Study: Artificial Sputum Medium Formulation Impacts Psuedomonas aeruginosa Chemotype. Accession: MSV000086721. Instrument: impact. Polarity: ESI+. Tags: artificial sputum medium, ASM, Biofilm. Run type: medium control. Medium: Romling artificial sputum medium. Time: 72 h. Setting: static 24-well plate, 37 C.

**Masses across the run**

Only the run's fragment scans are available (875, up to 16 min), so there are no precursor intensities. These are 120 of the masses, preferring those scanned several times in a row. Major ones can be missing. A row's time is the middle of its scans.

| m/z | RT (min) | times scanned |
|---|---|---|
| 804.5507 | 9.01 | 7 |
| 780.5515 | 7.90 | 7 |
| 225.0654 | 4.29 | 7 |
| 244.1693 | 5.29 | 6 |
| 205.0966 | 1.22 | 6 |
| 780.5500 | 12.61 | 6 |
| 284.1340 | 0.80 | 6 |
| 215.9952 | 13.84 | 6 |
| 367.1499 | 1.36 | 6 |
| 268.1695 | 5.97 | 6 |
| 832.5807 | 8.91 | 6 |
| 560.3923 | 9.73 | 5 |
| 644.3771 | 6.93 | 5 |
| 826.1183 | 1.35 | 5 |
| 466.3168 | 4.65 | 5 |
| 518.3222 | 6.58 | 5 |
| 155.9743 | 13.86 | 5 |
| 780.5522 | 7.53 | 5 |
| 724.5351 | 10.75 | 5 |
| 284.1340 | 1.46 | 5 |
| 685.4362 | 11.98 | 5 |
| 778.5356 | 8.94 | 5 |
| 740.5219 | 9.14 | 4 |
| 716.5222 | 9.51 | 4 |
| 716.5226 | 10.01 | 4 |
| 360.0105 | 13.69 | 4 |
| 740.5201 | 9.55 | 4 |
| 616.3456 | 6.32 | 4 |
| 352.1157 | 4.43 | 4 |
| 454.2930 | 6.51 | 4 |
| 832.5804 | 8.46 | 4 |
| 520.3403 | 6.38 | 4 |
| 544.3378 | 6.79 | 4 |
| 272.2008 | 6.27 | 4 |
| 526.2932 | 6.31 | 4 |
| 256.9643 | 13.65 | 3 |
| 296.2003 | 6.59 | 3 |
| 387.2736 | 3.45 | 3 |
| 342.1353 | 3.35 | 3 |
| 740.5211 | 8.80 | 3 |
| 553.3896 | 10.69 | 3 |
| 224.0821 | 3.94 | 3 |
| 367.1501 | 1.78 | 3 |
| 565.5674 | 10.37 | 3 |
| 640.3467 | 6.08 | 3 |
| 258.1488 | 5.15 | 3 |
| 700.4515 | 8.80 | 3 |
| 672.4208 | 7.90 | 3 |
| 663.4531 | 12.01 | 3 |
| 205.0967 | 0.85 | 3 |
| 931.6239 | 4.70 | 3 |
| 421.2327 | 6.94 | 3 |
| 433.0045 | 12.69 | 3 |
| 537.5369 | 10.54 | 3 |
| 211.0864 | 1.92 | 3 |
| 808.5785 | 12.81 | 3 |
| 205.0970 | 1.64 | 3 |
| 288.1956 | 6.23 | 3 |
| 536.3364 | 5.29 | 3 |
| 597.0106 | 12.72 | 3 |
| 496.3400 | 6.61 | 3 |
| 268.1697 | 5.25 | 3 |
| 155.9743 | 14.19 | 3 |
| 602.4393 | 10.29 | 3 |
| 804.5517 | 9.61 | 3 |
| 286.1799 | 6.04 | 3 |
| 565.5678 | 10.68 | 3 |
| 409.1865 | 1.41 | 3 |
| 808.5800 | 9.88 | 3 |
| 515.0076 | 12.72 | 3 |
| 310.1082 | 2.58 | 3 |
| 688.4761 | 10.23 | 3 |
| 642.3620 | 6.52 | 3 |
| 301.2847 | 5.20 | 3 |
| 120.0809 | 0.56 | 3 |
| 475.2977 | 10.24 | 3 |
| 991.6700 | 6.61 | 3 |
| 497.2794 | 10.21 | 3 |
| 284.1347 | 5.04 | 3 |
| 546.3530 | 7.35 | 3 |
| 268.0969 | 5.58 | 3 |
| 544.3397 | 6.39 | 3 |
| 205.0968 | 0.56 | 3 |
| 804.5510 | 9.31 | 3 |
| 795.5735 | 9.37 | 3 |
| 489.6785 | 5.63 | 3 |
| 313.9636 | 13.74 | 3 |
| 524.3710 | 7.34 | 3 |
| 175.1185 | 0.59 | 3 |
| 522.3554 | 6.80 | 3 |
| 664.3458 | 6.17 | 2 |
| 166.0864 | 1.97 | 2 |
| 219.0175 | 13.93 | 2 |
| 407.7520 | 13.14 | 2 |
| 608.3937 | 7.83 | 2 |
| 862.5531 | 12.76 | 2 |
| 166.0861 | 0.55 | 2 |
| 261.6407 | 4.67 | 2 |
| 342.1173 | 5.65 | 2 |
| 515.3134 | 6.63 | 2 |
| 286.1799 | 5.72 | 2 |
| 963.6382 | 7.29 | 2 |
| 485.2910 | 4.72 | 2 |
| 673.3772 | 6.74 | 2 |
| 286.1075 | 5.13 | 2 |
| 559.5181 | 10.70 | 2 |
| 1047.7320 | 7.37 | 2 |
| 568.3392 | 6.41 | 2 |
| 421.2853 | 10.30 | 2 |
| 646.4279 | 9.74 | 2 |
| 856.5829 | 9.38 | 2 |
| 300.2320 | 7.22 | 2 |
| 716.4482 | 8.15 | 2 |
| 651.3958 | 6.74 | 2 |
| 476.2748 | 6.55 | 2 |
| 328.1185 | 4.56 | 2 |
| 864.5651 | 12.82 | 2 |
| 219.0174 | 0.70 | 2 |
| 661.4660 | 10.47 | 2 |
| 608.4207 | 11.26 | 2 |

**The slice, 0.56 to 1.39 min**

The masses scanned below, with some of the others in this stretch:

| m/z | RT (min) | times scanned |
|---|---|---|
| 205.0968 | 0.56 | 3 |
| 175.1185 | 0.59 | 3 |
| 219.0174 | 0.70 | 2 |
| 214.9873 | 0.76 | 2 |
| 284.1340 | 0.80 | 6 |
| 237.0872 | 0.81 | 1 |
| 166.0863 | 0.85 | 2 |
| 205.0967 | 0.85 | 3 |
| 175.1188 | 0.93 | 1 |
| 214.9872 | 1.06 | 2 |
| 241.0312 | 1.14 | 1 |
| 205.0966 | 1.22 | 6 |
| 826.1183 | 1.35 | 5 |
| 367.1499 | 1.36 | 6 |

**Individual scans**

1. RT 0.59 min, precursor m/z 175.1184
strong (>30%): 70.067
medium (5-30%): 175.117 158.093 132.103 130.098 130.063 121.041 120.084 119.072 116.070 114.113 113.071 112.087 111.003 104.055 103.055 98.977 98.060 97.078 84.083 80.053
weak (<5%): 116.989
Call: [M+H]+ of C6H14N4O2, probably Arginine, NC(N)=NCCCC(N)C(=O)O. Much of the strong signal is not assigned to this ion.

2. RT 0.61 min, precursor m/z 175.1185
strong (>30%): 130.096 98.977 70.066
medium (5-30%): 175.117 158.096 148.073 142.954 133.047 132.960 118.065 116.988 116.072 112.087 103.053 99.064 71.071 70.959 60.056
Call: Tentatively Arginine, NC(N)=NCCCC(N)C(=O)O (C6H14N4O2, [M+H]+). This scan alone may not settle the call.
Annotated peaks:
175.117 = C6H15N4O2+ (precursor)
116.072 = C5H10NO2+ (CH5N3 lost)
112.087 = C5H10N3+ (CH5NO2 lost)
70.066 = C4H8N+ (C2H7N3O2 lost)
Ranked candidates for C6H14N4O2 [M+H]+:
Arginine, NC(N)=NCCCC(N)C(=O)O (54%)
not listed (46%)

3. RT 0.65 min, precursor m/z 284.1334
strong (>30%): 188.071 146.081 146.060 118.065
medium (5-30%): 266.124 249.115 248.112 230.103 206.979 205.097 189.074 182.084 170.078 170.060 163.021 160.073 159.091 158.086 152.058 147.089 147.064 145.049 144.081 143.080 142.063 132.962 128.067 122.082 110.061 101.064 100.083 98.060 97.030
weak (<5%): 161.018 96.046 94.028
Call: Tentative composition C10H22NO8+. This scan alone may not settle the call.
Annotated peaks:
266.124 = C10H20NO7+ (H2O lost)
248.112 = C10H18NO6+ (2 H2O lost)
230.103 = C10H16NO5+ (3 H2O lost)
146.081 = C6H12NO3+ (C4H10O5 lost)
146.060 = C9H8NO+
145.049 = C6H9O4+
122.082 = C4H12NO3+ (C6H10O5 lost)
118.065 = C8H8N+
110.061 = C6H8NO+
98.060 = C5H8NO+
97.030 = C5H5O2+

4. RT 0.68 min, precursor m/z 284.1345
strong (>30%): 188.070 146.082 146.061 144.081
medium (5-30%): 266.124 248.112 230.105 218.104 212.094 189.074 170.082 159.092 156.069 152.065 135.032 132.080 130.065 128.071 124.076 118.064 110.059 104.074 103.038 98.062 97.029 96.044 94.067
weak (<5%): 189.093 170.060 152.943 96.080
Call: Tentative composition C10H22NO8+. This scan alone may not settle the call.

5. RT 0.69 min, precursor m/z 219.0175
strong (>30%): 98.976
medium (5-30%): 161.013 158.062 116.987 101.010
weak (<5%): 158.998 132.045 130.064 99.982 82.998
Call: Likely inorganic or metal-containing ion. This scan alone may not settle the call.

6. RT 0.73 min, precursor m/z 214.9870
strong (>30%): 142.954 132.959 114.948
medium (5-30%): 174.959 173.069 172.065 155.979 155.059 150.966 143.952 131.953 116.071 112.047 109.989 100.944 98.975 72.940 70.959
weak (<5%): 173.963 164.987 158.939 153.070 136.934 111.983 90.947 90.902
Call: Likely inorganic or metal-containing ion.

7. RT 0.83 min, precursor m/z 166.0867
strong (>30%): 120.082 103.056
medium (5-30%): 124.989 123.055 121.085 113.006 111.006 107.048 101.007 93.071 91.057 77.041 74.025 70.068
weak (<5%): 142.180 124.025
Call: [M+H]+ of C9H11NO2, probably Phenylalanine, NC(Cc1ccccc1)C(=O)O. This scan alone may not settle the call.
Annotated peaks:
120.082 = C8H10N+ phenylalanine immonium
107.048 = C7H7O+ (C2H5NO lost)
93.071 = C7H9+ (piece *Cc1ccccc1)
Ranked candidates for C9H11NO2 [M+H]+:
Phenylalanine, NC(Cc1ccccc1)C(=O)O (77%)
not listed (23%)

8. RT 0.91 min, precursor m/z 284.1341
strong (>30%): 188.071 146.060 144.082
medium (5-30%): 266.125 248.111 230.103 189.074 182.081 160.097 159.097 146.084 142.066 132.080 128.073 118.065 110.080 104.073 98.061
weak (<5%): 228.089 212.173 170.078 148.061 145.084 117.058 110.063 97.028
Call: Losses from the precursor: 3 H2O to 230.103. Low-mass fragments fit 98.061 C5H8NO+. No confident formula. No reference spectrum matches.

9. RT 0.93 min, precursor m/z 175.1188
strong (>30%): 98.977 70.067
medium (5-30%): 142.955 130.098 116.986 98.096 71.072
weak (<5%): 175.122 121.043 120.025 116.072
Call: Ion formula C6H15N4O2+; adduct and structure open.

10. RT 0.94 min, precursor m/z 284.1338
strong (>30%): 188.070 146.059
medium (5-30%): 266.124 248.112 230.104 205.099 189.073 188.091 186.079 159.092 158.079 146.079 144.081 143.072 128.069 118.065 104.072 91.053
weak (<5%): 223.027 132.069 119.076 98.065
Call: Losses from the precursor: H2O to 266.124. No confident formula. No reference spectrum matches.

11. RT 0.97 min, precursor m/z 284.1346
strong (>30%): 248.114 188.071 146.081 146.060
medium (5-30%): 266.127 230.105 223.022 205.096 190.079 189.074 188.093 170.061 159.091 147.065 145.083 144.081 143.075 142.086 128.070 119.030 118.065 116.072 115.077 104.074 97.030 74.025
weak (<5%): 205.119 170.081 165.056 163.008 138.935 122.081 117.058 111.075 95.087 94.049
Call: Losses from the precursor: 2 H2O to 248.114. Low-mass fragments fit 146.081 C6H12NO3+. No confident formula. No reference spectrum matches.

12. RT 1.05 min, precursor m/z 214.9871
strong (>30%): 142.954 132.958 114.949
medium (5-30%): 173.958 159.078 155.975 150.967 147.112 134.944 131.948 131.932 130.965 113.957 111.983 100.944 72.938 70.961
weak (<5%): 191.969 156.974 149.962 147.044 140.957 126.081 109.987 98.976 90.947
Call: Likely inorganic or metal-containing ion.

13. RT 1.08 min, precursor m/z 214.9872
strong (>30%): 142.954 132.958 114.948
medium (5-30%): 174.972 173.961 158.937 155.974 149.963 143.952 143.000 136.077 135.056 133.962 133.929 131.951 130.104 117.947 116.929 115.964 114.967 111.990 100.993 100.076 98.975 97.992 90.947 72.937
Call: Likely inorganic or metal-containing ion.

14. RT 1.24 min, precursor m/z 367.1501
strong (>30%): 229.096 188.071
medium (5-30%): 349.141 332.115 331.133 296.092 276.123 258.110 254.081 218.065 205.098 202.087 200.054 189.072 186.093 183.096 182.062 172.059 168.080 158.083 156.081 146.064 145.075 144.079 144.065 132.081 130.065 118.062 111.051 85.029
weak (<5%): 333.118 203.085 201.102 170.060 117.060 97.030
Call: Tentatively 1-beta-D-Glucopyranosyl-L-tryptophan, NC(Cc1cn(C2OC(CO)C(O)C(O)C2O)c2ccccc12)C(=O)O (C17H22N2O7, [M+H]+). Likely class: Nucleoside and nucleotide analogues.
Annotated peaks:
349.141 = C17H21N2O6+ (H2O lost)
332.115 = C17H18NO6+ (H2O + NH3 lost)
296.092 = C17H14NO4+
276.123 = C15H18NO4+ (C2H5NO3 lost)
254.081 = C15H12NO3+
229.096 = C13H13N2O2+ (C4H10O5 lost)
205.098 = C11H13N2O2+ (C6H10O5 lost)
203.085 = C16H11+
202.087 = C12H12NO2+ (C5H11NO5 lost)
201.102 = C12H13N2O+ (C5H10O6 lost)
188.071 = C11H10NO2+ (C6H13NO5 lost)
186.093 = C12H12NO+ (C5H11NO6 lost)
170.060 = C11H8NO+ (C6H15NO6 lost)
168.080 = C12H10N+ (C5H13NO7 lost)
158.083 = C7H12NO3+
156.081 = C11H10N+
144.065 = C6H10NO3+
132.081 = C9H10N+
130.065 = C9H8N+
85.029 = C4H5O2+
Ranked candidates for C17H22N2O7 [M+H]+:
1-beta-D-Glucopyranosyl-L-tryptophan, NC(Cc1cn(C2OC(CO)C(O)C(O)C2O)c2ccccc12)C(=O)O (68%)
Tryptophan 2-C-mannoside, NC(Cc1c(C2OC(CO)C(O)C(O)C2O)[nH]c2ccccc12)C(=O)O (9%)
not listed (23%)

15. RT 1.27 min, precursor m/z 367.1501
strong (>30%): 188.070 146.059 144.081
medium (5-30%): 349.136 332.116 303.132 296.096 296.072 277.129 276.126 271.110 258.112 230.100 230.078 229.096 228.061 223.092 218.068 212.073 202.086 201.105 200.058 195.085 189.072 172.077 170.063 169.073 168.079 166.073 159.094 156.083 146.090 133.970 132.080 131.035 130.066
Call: Ion formula C17H23N2O7+; adduct and structure open. This scan alone may not settle the call.

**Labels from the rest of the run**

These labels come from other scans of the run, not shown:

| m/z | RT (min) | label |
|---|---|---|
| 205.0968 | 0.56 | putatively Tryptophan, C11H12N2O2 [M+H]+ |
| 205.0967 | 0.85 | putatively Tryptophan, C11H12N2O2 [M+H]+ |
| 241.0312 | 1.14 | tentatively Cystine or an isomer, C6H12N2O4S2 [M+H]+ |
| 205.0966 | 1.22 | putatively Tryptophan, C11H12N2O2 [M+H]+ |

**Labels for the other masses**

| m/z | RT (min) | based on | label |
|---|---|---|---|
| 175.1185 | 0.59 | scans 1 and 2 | likely Arginine, C6H14N4O2 [M+H]+ (the spectrum may be mixed) |
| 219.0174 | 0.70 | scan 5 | probably an inorganic or metal-containing ion |
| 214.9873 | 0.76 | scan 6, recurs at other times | probably an inorganic or metal-containing ion (perhaps background, or a peak's tail) |
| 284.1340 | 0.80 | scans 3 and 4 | tentatively C10H22NO8+ |
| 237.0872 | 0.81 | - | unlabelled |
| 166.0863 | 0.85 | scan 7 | likely Phenylalanine, C9H11NO2 [M+H]+ |
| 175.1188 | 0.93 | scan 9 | probably C6H15N4O2+ |
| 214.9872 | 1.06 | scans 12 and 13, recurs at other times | probably an inorganic or metal-containing ion (perhaps background, or a peak's tail) |
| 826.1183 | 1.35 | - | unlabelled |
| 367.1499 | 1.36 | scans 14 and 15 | tentatively 1-beta-D-Glucopyranosyl-L-tryptophan, C17H22N2O7 [M+H]+ |